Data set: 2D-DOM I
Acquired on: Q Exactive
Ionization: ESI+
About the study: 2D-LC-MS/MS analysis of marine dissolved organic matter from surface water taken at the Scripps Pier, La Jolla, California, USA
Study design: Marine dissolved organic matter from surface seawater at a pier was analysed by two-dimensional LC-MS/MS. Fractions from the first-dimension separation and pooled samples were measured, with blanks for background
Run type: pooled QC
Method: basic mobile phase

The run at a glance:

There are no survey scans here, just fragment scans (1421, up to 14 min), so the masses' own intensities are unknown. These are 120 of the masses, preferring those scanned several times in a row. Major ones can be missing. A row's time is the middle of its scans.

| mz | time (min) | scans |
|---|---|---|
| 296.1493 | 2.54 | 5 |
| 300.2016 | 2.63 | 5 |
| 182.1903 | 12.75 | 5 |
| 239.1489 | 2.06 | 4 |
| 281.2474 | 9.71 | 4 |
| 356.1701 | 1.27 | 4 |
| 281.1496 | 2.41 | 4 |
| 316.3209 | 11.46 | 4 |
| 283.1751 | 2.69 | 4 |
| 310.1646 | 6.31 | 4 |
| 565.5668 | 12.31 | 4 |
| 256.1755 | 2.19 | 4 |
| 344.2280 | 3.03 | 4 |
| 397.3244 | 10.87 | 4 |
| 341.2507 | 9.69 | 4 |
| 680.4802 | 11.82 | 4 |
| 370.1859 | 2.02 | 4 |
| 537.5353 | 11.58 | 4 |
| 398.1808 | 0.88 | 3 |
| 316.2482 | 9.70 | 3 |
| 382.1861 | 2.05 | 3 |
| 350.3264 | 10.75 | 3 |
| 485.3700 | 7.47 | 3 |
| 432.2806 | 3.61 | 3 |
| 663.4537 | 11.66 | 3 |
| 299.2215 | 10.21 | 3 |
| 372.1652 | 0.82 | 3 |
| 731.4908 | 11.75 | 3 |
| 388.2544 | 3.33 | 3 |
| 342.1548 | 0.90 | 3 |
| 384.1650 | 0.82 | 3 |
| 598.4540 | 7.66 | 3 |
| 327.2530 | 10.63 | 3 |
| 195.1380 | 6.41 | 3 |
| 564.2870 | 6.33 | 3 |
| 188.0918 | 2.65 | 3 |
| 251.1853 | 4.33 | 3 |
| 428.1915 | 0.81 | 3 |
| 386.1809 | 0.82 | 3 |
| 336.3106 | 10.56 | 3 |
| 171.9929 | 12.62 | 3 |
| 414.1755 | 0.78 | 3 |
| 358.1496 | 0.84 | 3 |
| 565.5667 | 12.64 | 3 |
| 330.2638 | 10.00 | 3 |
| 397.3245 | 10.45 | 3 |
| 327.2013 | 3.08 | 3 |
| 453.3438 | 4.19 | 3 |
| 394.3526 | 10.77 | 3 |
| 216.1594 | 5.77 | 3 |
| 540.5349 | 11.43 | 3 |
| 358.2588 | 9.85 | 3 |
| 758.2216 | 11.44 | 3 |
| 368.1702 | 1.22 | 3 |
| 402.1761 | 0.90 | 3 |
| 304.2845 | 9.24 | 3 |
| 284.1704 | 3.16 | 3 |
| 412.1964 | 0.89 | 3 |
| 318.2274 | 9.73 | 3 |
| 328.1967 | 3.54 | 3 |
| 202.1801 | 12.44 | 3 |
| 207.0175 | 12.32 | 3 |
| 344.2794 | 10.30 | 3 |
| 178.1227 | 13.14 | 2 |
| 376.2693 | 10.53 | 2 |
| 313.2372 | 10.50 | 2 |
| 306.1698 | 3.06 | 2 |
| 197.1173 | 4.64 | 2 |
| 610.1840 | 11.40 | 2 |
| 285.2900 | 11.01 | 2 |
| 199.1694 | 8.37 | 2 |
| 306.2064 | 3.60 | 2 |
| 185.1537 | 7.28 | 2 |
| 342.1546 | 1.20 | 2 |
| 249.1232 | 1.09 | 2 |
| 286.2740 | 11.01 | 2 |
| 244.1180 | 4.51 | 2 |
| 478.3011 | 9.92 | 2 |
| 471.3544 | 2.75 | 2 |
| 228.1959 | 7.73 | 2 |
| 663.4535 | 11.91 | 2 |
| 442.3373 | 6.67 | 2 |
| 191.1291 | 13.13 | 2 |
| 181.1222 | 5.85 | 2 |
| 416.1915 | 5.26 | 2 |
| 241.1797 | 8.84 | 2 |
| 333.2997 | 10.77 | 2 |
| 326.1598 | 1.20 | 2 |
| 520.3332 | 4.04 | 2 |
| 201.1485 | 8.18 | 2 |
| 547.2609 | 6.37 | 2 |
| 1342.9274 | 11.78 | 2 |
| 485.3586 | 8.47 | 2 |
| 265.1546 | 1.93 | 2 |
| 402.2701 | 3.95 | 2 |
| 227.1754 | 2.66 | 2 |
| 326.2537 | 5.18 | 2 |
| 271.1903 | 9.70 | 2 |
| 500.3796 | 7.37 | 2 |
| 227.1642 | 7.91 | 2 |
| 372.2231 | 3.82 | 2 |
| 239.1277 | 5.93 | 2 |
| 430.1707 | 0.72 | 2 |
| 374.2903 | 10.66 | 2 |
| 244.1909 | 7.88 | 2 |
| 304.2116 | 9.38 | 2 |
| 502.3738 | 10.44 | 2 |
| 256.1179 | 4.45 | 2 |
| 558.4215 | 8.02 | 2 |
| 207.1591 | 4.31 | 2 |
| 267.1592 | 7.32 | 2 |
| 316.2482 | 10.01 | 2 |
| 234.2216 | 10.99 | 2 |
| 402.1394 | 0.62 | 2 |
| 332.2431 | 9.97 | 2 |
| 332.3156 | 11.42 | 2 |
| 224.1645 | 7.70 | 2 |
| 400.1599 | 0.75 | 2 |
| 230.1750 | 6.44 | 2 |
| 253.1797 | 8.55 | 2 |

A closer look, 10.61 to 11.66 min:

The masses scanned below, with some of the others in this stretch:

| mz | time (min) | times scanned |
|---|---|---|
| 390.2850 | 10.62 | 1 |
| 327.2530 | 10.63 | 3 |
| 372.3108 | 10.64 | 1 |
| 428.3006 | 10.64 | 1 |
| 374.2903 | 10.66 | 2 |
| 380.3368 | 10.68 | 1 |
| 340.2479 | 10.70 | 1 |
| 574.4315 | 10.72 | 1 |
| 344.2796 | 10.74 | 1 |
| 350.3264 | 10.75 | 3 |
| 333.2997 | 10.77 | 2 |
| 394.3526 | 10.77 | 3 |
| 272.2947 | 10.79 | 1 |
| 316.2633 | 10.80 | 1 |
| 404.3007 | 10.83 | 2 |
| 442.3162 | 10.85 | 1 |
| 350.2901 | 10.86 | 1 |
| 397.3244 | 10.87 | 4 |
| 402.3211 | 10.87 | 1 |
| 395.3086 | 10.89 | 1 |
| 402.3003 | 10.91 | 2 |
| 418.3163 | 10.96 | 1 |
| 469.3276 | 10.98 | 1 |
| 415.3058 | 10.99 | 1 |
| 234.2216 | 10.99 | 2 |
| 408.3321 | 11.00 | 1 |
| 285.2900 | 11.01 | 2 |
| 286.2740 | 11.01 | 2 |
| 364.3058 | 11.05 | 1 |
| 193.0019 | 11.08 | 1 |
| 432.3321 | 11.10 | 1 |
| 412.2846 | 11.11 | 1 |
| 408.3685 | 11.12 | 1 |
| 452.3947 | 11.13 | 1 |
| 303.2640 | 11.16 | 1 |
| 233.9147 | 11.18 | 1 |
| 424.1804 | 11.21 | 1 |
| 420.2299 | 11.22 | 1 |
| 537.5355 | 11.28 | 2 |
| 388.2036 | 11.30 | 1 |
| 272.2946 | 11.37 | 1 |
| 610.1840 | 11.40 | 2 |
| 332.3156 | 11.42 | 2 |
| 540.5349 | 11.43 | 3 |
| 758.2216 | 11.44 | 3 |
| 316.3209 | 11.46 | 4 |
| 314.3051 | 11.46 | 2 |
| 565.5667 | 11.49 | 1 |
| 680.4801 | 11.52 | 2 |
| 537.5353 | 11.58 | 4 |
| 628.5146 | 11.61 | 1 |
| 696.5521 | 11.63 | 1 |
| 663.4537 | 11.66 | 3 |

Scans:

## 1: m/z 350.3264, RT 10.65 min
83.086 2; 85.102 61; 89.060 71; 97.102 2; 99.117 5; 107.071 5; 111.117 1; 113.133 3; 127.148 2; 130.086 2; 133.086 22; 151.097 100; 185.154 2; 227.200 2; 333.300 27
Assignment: Tentatively 2-[2-(2-tridecoxyethoxy)ethoxy]ethanol, CCCCCCCCCCCCCOCCOCCOCCO or a related isomer (C19H40O4, [M+NH4]+). Estimated probability 0.57. Likely class: Organooxygen compounds.
Annotated peaks:
  85.102 = C6H13+
  99.117 = C7H15+
  107.071 = C4H11O3+
  151.097 = C6H15O4+
  333.300 = C19H41O4+

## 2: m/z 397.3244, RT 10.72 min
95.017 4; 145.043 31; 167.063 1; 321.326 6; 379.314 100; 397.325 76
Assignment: Precursor loses H2O to 379.314. Ranked ion formulas (unconfirmed): C23H45N2OS+ 0.26.

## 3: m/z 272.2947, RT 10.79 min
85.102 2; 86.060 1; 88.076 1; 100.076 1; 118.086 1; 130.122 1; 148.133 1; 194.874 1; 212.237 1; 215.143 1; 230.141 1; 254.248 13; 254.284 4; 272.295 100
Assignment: Ion formula probably C17H38NO+. The call may need more than this one scan.

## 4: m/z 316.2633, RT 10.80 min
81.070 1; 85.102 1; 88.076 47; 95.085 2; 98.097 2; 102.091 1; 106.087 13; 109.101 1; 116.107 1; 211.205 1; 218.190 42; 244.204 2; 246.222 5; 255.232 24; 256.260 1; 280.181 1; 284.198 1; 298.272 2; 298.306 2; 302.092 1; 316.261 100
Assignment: Small ions: 106.087 C4H12NO2+, 88.076 C4H10NO+.

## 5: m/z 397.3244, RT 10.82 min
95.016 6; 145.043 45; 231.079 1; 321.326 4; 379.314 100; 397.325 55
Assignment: Precursor loses H2O to 379.314. Ranked ion formulas (unconfirmed): C23H45N2OS+ 0.27.

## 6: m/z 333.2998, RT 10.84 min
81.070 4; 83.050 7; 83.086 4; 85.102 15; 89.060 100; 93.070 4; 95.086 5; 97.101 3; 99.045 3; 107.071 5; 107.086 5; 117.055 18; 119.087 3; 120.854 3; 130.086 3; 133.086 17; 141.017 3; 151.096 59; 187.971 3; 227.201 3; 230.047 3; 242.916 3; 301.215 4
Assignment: Appears at about the same time as scan 1, and the two masses fit one molecule, C19H40O4, as [M+NH4]+ there and [M+H]+ here. Going by this scan only: Ranked ion formulas (unconfirmed): C19H41O4+ 0.86. If right, neutral C19H40O4, [M+H]+. Assuming C19H41O4+: assigned product ions: 151.096 C6H15O4+, 117.055 C5H9O3+, 107.086 C8H11+, 107.071 C4H11O3+, 95.086 C7H11+, 93.070 C7H9+, 85.102 C6H13+, 83.050 C5H7O+, 81.070 C6H9+.

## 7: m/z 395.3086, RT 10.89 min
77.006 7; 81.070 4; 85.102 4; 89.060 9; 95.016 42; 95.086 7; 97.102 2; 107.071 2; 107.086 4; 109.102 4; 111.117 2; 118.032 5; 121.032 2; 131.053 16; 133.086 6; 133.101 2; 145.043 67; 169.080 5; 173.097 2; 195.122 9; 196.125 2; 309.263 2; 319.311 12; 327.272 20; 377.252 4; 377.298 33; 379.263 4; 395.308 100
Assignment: Precursor loses H2O to 377.298. Small ions: 133.086 C6H13O3+, 109.102 C8H13+, 107.086 C8H11+, 95.086 C7H11+, 89.060 C4H9O2+, 85.102 C6H13+, 81.070 C6H9+.

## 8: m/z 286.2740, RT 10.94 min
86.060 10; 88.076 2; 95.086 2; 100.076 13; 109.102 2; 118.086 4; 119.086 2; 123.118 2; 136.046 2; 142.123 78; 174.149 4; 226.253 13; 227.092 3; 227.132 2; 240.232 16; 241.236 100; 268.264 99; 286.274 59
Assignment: Likely formula C17H35NO2 ([M+H]+, ion C17H36NO2+). Estimated probability 0.92.
Structure candidates for C17H35NO2 [M+H]+, most likely first:
  15-hydroxy-N,N-dimethylpentadecanamide, CN(C)C(=O)CCCCCCCCCCCCCCO: 19%
  CCCCCCCCCCCCCNCCCC(=O)O: 6%
  other: 75%
Annotated peaks:
  86.060 = C4H8NO+
  100.076 = C5H10NO+
  142.123 = C8H16NO+
  174.149 = C9H20NO2+
  226.253 = C15H32N+
  240.232 = C15H30NO+
  268.264 = C17H34NO+
  286.274 = C17H36NO2+ (precursor)

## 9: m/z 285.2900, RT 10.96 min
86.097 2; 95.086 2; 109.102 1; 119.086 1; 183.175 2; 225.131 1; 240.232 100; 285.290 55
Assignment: Likely N-[3-(Dimethylamino)propyl]dodecanamide, CCCCCCCCCCCC(=O)NCCCN(C)C or a close isomer (C17H36N2O, [M+H]+). Estimated probability 0.89. Likely class: Fatty Acyls.
Annotated peaks:
  240.232 = C15H30NO+
  285.290 = C17H37N2O+ (precursor)

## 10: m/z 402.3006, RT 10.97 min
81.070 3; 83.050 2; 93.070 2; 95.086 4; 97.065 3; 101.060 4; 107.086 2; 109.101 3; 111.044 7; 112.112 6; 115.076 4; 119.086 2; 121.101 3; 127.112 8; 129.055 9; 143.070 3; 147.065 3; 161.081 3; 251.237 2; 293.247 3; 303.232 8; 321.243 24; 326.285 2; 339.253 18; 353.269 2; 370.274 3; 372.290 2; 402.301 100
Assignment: Ion formula probably C25H40NO3+. Estimated probability 0.72.
Annotated peaks:
  81.070 = C6H9+
  83.050 = C5H7O+
  93.070 = C7H9+
  95.086 = C7H11+
  97.065 = C6H9O+
  101.060 = C5H9O2+
  107.086 = C8H11+
  109.101 = C8H13+
  111.044 = C6H7O2+
  112.112 = C7H14N+
  115.076 = C6H11O2+
  119.086 = C9H11+
  121.101 = C9H13+
  127.112 = C8H15O+
  129.055 = C6H9O3+
  143.070 = C7H11O3+
  251.237 = C17H31O+
  293.247 = C19H33O2+
  303.232 = C20H31O2+
  321.243 = C20H33O3+
  326.285 = C23H36N+
  370.274 = C24H36NO2+
  372.290 = C24H38NO2+
  402.301 = C25H40NO3+ (precursor)

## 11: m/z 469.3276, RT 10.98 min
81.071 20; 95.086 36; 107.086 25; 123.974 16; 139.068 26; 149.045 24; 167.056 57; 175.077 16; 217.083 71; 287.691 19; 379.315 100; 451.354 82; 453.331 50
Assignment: Small ions: 107.086 C8H11+, 95.086 C7H11+, 81.071 C6H9+.

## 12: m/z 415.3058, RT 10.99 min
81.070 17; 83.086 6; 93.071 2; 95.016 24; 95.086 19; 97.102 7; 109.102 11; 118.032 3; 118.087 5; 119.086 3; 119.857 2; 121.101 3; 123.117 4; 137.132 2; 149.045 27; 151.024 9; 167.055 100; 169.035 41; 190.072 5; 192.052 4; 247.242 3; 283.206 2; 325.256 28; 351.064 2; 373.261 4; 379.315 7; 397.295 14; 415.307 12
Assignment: Precursor loses H2O to 397.295. Small ions: 149.045 C5H9O5+, 109.102 C8H13+, 97.102 C7H13+, 95.086 C7H11+, 83.086 C6H11+, 81.070 C6H9+.

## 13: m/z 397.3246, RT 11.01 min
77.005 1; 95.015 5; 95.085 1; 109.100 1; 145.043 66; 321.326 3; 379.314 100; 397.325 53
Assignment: Precursor loses H2O to 379.314. Ranked ion formulas (unconfirmed): C23H45N2OS+ 0.47.

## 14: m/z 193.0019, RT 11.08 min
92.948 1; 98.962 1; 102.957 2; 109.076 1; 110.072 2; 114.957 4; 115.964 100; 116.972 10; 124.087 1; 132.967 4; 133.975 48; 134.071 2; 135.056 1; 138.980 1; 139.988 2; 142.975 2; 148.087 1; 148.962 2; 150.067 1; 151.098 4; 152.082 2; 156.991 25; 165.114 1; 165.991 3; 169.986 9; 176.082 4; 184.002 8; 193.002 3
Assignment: Likely inorganic or metal-containing ion. Estimated probability 0.80.

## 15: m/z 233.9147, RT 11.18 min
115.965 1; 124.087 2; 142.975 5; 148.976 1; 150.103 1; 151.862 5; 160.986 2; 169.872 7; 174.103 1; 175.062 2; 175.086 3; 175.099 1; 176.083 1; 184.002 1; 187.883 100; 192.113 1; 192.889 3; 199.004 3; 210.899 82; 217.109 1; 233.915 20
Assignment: Likely inorganic or metal-containing ion. Estimated probability 0.80.

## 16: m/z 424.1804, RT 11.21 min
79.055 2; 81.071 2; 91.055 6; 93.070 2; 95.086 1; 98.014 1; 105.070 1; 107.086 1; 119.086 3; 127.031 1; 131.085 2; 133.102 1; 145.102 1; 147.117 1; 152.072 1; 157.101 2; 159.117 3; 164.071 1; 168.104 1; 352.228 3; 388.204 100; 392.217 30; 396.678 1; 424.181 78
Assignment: Precursor loses HCl to 388.204. Small ions: 91.055 C7H7+.

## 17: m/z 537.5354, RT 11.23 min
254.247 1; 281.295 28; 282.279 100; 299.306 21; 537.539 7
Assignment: Likely N-[2-(hexadecanoylamino)ethyl]hexadecanamide, CCCCCCCCCCCCCCCC(=O)NCCNC(=O)CCCCCCCCCCCCCCC or a close isomer (C34H68N2O2, [M+H]+). Estimated probability 0.73. Likely class: Fatty Acyls.
Annotated peaks:
  281.295 = C18H37N2+
  282.279 = C18H36NO+
  299.306 = C18H39N2O+
  537.539 = C34H69N2O2+ (precursor)

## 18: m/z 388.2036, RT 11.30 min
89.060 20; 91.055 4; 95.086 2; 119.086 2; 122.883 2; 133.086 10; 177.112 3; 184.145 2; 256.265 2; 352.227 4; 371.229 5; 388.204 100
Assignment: Small ions: 119.086 C9H11+, 95.086 C7H11+, 91.055 C7H7+, 89.060 C4H9O2+. Commonly read as 91.055 (benzyl or tropylium), 89.060 (polyethylene glycol unit), though other structures fit.

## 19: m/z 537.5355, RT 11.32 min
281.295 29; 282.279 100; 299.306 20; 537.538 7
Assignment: Likely N-[2-(hexadecanoylamino)ethyl]hexadecanamide, CCCCCCCCCCCCCCCC(=O)NCCNC(=O)CCCCCCCCCCCCCCC or a close isomer (C34H68N2O2, [M+H]+). Estimated probability 0.73. Likely class: Fatty Acyls.
Annotated peaks:
  281.295 = C18H37N2+
  282.279 = C18H36NO+
  299.306 = C18H39N2O+
  537.538 = C34H69N2O2+ (precursor)

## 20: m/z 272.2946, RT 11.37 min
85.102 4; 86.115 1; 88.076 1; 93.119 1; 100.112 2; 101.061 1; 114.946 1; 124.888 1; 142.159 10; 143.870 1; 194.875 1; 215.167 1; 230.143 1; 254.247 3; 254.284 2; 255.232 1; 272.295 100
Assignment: Likely formula C17H37NO ([M+H]+, ion C17H38NO+). Estimated probability 0.79.
Annotated peaks:
  85.102 = C6H13+
  88.076 = C4H10NO+
  100.112 = C6H14N+
  142.159 = C9H20N+
  254.284 = C17H36N+
  272.295 = C17H38NO+ (precursor)

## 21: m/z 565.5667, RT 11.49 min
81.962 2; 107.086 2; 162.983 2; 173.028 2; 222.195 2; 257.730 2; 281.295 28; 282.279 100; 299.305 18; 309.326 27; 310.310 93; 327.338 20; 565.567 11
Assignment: Likely N-[2-(hexadecanoylamino)ethyl]octadecanamide, CCCCCCCCCCCCCCCCCC(=O)NCCNC(=O)CCCCCCCCCCCCCCC or a close isomer (C36H72N2O2, [M+H]+). Estimated probability 0.73.
Annotated peaks:
  282.279 = C18H36NO+
  309.326 = C20H41N2+
  310.310 = C20H40NO+
  327.338 = C20H43N2O+
  565.567 = C36H73N2O2+ (precursor)

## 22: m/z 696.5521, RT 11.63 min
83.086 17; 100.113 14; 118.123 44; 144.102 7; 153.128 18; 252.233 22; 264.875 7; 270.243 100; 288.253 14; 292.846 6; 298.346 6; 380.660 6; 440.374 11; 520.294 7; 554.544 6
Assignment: Small ions: 153.128 C10H17O+, 144.102 C7H14NO2+, 118.123 C6H16NO+, 100.113 C6H14N+, 83.086 C6H11+. Ranked ion formulas (unconfirmed): C39H74N3O7+ 0.08.

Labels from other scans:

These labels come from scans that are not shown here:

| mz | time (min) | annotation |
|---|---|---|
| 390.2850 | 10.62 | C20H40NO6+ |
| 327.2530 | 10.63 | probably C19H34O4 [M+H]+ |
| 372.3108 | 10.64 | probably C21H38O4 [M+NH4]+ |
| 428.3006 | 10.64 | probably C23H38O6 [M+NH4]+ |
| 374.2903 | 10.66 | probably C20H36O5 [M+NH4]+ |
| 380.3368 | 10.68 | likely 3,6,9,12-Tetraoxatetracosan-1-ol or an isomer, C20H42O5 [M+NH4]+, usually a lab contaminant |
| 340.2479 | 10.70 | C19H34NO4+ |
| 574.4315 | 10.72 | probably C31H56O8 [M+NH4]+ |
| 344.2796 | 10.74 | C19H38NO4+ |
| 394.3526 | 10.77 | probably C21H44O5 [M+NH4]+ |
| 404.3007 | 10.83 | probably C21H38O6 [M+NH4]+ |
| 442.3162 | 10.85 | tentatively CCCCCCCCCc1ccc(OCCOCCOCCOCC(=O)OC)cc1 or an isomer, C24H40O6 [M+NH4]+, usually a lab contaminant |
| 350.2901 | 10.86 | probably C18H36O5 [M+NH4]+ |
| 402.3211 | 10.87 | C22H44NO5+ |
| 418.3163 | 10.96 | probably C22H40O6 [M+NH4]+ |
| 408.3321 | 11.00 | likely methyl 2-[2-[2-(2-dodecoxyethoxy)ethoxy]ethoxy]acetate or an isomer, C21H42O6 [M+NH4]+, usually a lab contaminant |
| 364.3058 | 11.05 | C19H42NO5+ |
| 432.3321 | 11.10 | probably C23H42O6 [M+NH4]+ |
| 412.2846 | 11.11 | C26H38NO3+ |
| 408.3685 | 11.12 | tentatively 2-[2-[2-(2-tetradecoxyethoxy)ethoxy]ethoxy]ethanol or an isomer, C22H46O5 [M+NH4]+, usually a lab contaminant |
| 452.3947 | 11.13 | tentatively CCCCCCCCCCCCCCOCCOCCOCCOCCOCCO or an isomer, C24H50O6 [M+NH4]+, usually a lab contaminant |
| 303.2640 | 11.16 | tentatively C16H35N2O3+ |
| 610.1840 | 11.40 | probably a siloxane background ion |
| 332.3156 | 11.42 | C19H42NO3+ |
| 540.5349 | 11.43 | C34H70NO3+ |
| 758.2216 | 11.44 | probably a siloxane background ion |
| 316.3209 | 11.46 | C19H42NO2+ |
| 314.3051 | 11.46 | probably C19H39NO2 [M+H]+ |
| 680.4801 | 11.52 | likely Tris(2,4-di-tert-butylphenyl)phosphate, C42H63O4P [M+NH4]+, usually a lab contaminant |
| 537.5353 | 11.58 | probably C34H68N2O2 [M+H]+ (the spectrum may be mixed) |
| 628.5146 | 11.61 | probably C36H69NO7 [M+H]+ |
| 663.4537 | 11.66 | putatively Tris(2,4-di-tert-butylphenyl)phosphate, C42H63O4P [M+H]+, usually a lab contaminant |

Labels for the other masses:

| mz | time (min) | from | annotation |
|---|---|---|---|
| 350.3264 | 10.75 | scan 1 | tentatively 2-[2-(2-tridecoxyethoxy)ethoxy]ethanol or an isomer, C19H40O4 [M+NH4]+, usually a lab contaminant |
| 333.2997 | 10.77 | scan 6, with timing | probably [M+H]+ of the molecule that gives 350.3264 (tentatively 2-[2-(2-tridecoxyethoxy)ethoxy]ethanol or an isomer), usually a lab contaminant |
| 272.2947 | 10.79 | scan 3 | tentatively C17H38NO+ |
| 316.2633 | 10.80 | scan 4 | not assigned |
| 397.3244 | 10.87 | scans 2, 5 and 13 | not assigned |
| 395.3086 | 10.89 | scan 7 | not assigned |
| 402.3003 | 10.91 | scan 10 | tentatively C25H40NO3+ |
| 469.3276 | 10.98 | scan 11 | not assigned |
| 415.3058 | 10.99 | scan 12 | not assigned |
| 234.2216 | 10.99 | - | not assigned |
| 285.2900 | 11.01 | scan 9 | likely N-[3-(Dimethylamino)propyl]dodecanamide or an isomer, C17H36N2O [M+H]+, usually a lab contaminant |
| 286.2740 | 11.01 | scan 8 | probably C17H35NO2 [M+H]+ |
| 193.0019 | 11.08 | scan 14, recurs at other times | probably an inorganic or metal-containing ion (perhaps background, or a peak's tail) |
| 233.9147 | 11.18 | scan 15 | probably an inorganic or metal-containing ion |
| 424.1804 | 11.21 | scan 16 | not assigned |
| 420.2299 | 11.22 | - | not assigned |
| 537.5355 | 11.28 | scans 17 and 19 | likely N-[2-(hexadecanoylamino)ethyl]hexadecanamide or an isomer, C34H68N2O2 [M+H]+, usually a lab contaminant |
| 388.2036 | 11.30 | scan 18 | not assigned |
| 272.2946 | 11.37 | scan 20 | probably C17H37NO [M+H]+ |
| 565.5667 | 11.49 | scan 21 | likely N-[2-(hexadecanoylamino)ethyl]octadecanamide or an isomer, C36H72N2O2 [M+H]+, usually a lab contaminant |
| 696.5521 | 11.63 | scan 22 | not assigned |

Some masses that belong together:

- At 10.75 min, 2 masses probably come from one molecule, tentatively 2-[2-(2-tridecoxyethoxy)ethoxy]ethanol or an isomer (C19H40O4), usually a lab contaminant: 350.3264 [M+NH4]+ and 333.2997 [M+H]+.